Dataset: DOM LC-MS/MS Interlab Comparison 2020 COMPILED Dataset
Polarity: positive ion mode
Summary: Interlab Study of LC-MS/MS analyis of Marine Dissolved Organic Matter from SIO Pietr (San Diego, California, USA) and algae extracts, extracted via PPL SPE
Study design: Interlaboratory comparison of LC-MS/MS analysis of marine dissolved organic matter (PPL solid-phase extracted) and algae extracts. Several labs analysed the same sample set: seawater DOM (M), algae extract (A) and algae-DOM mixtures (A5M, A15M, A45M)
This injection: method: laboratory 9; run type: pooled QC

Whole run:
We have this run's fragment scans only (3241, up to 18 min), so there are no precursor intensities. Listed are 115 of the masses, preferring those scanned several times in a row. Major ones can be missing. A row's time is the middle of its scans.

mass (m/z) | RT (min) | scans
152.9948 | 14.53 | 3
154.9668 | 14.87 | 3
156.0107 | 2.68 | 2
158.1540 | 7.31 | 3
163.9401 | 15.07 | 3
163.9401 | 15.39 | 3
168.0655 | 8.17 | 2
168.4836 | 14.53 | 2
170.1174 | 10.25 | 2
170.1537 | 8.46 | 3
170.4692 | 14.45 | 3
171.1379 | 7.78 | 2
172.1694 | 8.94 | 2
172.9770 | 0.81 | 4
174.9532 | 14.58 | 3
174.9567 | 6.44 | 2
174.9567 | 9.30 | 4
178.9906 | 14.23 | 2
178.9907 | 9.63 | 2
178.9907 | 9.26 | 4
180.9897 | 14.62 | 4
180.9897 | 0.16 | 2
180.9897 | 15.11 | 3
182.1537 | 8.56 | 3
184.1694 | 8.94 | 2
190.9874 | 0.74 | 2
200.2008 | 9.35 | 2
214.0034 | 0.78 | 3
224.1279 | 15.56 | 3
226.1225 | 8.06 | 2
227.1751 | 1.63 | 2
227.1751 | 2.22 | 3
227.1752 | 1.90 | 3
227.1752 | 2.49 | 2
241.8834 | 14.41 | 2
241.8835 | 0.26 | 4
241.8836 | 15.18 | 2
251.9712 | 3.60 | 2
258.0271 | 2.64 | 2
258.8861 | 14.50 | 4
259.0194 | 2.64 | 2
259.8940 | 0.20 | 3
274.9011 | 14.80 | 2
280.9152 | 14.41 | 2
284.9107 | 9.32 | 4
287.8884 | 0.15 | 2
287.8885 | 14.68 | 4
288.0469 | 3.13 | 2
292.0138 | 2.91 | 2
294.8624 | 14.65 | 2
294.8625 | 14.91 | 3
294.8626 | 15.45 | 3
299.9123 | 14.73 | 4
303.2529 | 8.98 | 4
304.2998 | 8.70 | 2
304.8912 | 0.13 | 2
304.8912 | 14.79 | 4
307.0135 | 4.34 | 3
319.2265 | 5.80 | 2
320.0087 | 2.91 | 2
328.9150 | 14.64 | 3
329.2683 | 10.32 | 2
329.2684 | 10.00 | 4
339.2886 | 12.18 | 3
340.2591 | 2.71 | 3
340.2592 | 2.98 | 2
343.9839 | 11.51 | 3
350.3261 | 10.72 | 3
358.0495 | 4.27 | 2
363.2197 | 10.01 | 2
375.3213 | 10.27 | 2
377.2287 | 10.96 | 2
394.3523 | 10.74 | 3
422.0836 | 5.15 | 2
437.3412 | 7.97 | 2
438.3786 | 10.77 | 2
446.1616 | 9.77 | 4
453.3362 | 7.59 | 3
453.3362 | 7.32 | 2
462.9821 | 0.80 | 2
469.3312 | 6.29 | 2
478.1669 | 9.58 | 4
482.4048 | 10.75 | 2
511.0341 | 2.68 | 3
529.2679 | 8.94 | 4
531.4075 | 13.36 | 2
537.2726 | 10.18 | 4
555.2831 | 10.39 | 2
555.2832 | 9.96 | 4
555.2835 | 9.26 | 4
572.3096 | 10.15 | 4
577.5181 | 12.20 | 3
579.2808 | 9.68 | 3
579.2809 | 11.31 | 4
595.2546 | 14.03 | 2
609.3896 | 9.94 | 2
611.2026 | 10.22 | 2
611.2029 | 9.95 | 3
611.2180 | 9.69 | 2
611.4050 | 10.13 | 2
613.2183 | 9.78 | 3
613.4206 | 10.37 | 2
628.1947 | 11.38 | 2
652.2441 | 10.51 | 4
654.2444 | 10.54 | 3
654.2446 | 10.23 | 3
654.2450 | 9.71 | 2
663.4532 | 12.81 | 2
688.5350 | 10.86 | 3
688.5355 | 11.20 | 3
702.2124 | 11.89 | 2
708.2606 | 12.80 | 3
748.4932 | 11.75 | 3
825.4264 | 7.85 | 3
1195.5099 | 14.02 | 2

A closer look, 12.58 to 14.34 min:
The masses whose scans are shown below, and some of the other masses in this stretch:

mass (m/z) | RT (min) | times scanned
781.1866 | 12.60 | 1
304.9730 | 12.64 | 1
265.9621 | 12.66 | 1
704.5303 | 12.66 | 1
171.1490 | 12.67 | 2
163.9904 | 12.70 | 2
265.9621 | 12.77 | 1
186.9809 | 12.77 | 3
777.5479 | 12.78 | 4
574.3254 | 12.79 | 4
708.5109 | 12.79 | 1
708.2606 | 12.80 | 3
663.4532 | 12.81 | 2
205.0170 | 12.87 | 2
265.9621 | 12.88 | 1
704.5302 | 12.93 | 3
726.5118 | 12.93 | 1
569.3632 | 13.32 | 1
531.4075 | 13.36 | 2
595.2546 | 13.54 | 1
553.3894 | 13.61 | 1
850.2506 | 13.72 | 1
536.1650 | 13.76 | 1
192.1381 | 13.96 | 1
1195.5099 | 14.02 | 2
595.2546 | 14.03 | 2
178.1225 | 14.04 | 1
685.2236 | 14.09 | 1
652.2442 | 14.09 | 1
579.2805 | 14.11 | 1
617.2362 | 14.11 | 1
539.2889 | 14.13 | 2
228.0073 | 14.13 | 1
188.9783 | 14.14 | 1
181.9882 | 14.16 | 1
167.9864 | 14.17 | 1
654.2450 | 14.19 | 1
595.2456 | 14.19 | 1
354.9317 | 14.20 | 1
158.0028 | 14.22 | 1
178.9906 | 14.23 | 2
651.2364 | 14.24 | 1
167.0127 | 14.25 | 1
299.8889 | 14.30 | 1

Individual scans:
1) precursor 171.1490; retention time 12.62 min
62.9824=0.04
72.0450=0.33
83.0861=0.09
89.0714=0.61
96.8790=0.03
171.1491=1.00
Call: C9H19N2O+; most likely C9H18N2O as [M+H]+. No structure assigned.
Ranked candidates for C9H18N2O [M+H]+: 28% 3-Cyclohexyl-1,1-dimethylurea, CN(C)C(=O)NC1CCCCC1; 72% other
Assigned peaks: m/z 72.0450 C3H6NO+; m/z 83.0861 C6H11+; m/z 89.0714 C3H9N2O+; m/z 171.1491 C9H19N2O+ (precursor)

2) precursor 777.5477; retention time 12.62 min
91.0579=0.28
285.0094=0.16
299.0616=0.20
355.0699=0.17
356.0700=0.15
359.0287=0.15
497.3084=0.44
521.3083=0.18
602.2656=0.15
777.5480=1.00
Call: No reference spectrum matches. No formula scored well.

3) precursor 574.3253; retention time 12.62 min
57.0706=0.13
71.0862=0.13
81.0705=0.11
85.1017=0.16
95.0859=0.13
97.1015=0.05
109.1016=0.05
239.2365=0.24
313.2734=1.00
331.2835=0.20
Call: Tentatively the lipid SQMG 16:0 (C25H48O11S, [M+NH4]+).
Assigned peaks: m/z 57.0706 C4H9+; m/z 71.0862 C5H11+; m/z 81.0705 C6H9+; m/z 85.1017 C6H13+; m/z 95.0859 C7H11+; m/z 97.1015 C7H13+; m/z 109.1016 C8H13+; m/z 239.2365 C16H31O+; m/z 313.2734 C19H37O3+

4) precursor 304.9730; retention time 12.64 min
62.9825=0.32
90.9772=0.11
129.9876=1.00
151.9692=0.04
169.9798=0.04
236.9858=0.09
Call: Reads as inorganic or metal-containing ion.

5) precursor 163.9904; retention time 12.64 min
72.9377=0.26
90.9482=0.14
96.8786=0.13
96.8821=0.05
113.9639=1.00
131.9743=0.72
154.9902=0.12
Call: Reads as inorganic or metal-containing ion.

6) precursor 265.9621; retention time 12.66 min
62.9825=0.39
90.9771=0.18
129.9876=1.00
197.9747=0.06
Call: Reads as inorganic or metal-containing ion.

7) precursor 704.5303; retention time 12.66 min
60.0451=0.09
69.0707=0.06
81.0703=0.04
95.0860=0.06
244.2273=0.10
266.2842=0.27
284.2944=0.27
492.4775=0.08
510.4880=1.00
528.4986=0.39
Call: Tentatively Alpha-Galactouronosylceramide II, CCCCCCCCCCCCCCCC(O)C(COC1OC(C(=O)O)C(O)C(O)C1O)NC(=O)C(O)CCCCCCCCCCCC or a related isomer (C38H73NO10, [M+H]+).
Assigned peaks: m/z 60.0451 C2H6NO+; m/z 69.0707 C5H9+; m/z 81.0703 C6H9+; m/z 95.0860 C7H11+; m/z 244.2273 C14H30NO2+; m/z 266.2842 C18H36N+; m/z 284.2944 C18H38NO+; m/z 492.4775 C32H62NO2+; m/z 510.4880 C32H64NO3+; m/z 528.4986 C32H66NO4+

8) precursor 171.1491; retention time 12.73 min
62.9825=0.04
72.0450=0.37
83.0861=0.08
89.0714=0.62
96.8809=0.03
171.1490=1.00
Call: C9H19N2O+; most likely C9H18N2O as [M+H]+. No structure assigned.
Ranked candidates for C9H18N2O [M+H]+: 28% 3-Cyclohexyl-1,1-dimethylurea, CN(C)C(=O)NC1CCCCC1; 72% other
Assigned peaks: m/z 72.0450 C3H6NO+; m/z 83.0861 C6H11+; m/z 89.0714 C3H9N2O+; m/z 171.1490 C9H19N2O+ (precursor)

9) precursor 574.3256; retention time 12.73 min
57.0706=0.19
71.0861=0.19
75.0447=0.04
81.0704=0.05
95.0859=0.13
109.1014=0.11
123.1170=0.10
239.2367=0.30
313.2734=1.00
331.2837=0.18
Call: Tentatively the lipid SQMG 16:0 (C25H48O11S, [M+NH4]+).
Assigned peaks: m/z 57.0706 C4H9+; m/z 71.0861 C5H11+; m/z 75.0447 C3H7O2+; m/z 81.0704 C6H9+; m/z 95.0859 C7H11+; m/z 109.1014 C8H13+; m/z 123.1170 C9H15+; m/z 239.2367 C16H31O+; m/z 313.2734 C19H37O3+

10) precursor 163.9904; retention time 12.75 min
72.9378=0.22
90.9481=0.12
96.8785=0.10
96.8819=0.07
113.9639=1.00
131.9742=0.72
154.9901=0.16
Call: Reads as inorganic or metal-containing ion.

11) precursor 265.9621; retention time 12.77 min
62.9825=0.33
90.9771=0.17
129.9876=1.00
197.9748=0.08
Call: Reads as inorganic or metal-containing ion.

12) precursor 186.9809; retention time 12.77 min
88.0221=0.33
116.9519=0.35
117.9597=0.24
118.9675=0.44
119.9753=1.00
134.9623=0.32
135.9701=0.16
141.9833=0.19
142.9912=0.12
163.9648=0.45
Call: Reads as inorganic or metal-containing ion.

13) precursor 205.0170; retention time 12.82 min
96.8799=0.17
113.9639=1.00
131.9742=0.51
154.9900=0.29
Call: Reads as inorganic or metal-containing ion.

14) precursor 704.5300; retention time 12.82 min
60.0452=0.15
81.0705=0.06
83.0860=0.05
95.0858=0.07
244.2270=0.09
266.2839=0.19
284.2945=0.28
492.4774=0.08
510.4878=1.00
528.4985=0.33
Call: Tentatively Alpha-Galactouronosylceramide II, CCCCCCCCCCCCCCCC(O)C(COC1OC(C(=O)O)C(O)C(O)C1O)NC(=O)C(O)CCCCCCCCCCCC or a related isomer (C38H73NO10, [M+H]+). Class: Sphingolipids.
Assigned peaks: m/z 60.0452 C2H6NO+; m/z 81.0705 C6H9+; m/z 83.0860 C6H11+; m/z 95.0858 C7H11+; m/z 244.2270 C14H30NO2+; m/z 266.2839 C18H36N+; m/z 284.2945 C18H38NO+; m/z 492.4774 C32H62NO2+; m/z 510.4878 C32H64NO3+; m/z 528.4985 C32H66NO4+

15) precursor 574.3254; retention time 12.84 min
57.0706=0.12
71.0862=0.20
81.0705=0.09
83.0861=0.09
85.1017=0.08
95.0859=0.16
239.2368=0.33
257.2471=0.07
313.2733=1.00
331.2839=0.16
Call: The ion is C25H52NO11S+.

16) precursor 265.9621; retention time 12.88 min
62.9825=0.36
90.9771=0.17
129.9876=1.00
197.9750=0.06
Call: Reads as inorganic or metal-containing ion.

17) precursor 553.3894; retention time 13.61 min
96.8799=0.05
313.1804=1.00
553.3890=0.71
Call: [M+Na]+ of C30H58O5S; probably CCCCCCCCCCCCOC(=O)CCSCCC(=O)OCCCCCCC(O)CCCCC or a near isomer. Class: Carboxylic acids and derivatives. This ion alone may not settle the call.
Assigned peaks: m/z 313.1804 C15H30NaO3S+; m/z 553.3890 C30H58NaO5S+ (precursor)

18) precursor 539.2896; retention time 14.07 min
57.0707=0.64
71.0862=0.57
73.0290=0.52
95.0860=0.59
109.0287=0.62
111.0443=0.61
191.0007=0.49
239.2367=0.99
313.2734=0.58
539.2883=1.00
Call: Tentative composition C25H47O10S+. This ion alone may not settle the call.
Assigned peaks: m/z 57.0707 C4H9+; m/z 71.0862 C5H11+; m/z 73.0290 C3H5O2+; m/z 95.0860 C7H11+; m/z 109.0287 C6H5O2+; m/z 111.0443 C6H7O2+; m/z 191.0007 C6H7O5S+; m/z 239.2367 C16H31O+; m/z 313.2734 C19H37O3+; m/z 539.2883 C25H47O10S+ (precursor)

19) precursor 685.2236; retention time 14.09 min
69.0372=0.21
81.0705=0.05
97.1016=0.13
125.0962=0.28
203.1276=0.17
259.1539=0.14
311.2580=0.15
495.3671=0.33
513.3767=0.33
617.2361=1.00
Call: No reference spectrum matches. No formula scored well.

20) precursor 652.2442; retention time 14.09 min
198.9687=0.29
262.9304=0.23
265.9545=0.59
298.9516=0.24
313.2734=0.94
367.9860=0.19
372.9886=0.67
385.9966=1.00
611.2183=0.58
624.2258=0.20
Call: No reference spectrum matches. No formula scored well.

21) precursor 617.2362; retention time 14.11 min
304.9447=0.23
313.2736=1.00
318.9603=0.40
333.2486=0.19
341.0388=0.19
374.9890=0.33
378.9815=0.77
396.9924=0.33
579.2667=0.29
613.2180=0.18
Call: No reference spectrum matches. No formula scored well.

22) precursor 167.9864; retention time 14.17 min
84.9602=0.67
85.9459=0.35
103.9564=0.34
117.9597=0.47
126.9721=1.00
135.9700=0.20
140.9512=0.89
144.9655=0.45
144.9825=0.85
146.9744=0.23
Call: Reads as inorganic or metal-containing ion.

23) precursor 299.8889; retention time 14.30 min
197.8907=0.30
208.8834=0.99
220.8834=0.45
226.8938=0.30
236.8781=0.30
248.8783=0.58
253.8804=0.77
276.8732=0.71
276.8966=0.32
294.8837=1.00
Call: Reads as inorganic or metal-containing ion.

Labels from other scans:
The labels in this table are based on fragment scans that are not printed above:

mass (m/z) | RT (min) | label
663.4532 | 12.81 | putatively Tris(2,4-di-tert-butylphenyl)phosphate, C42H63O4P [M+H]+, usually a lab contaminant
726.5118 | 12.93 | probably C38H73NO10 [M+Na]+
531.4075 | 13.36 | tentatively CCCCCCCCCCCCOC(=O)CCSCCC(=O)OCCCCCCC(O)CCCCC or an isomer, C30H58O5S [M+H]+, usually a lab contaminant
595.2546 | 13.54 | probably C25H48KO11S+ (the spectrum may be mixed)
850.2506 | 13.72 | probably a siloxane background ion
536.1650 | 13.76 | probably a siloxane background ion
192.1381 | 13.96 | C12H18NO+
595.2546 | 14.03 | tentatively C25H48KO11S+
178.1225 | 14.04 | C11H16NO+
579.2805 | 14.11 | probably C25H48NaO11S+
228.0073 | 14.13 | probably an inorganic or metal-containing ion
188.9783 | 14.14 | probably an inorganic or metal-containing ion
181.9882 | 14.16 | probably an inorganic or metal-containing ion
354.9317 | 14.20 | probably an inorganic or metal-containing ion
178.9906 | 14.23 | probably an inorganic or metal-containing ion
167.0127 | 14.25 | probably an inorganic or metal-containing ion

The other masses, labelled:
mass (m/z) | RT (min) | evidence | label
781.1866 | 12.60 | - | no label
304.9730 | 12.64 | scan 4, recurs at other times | probably an inorganic or metal-containing ion (perhaps background, or a peak's tail)
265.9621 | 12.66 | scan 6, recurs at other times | probably an inorganic or metal-containing ion (perhaps background, or a peak's tail)
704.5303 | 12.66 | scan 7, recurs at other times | tentatively Alpha-Galactouronosylceramide II or an isomer, C38H73NO10 [M+H]+ (perhaps background, or a peak's tail)
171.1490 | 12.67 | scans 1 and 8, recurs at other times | probably C9H18N2O [M+H]+ (perhaps background, or a peak's tail)
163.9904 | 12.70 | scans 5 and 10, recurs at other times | probably an inorganic or metal-containing ion (perhaps background, or a peak's tail)
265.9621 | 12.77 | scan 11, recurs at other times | probably an inorganic or metal-containing ion (perhaps background, or a peak's tail)
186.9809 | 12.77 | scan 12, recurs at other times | probably an inorganic or metal-containing ion (perhaps background, or a peak's tail)
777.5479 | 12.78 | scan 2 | no label
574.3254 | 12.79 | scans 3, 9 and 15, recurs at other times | tentatively SQMG 16:0, C25H48O11S [M+NH4]+ (perhaps background, or a peak's tail)
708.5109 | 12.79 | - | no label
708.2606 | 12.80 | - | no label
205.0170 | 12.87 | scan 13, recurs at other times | probably an inorganic or metal-containing ion (perhaps background, or a peak's tail)
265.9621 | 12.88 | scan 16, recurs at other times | probably an inorganic or metal-containing ion (perhaps background, or a peak's tail)
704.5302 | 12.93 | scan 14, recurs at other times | tentatively Alpha-Galactouronosylceramide II or an isomer, C38H73NO10 [M+H]+ (perhaps background, or a peak's tail)
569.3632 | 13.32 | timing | probably [M+K]+ of the molecule that gives 531.4075 (tentatively CCCCCCCCCCCCOC(=O)CCSCCC(=O)OCCCCCCC(O)CCCCC or an isomer), usually a lab contaminant
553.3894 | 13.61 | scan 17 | likely CCCCCCCCCCCCOC(=O)CCSCCC(=O)OCCCCCCC(O)CCCCC or an isomer, C30H58O5S [M+Na]+, usually a lab contaminant
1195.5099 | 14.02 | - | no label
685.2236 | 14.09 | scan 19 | no label
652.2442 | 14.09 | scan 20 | no label
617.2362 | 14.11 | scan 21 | no label
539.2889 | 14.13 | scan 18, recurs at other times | tentatively C25H47O10S+ (perhaps background, or a peak's tail)
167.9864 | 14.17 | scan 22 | probably an inorganic or metal-containing ion
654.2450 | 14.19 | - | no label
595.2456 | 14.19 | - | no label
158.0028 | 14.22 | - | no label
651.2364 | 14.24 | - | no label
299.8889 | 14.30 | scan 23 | probably an inorganic or metal-containing ion

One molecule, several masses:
- At 13.36 min, 2 masses probably come from one molecule, tentatively CCCCCCCCCCCCOC(=O)CCSCCC(=O)OCCCCCCC(O)CCCCC or an isomer (C30H58O5S), usually a lab contaminant: 531.4075 [M+H]+ and 569.3632 [M+K]+.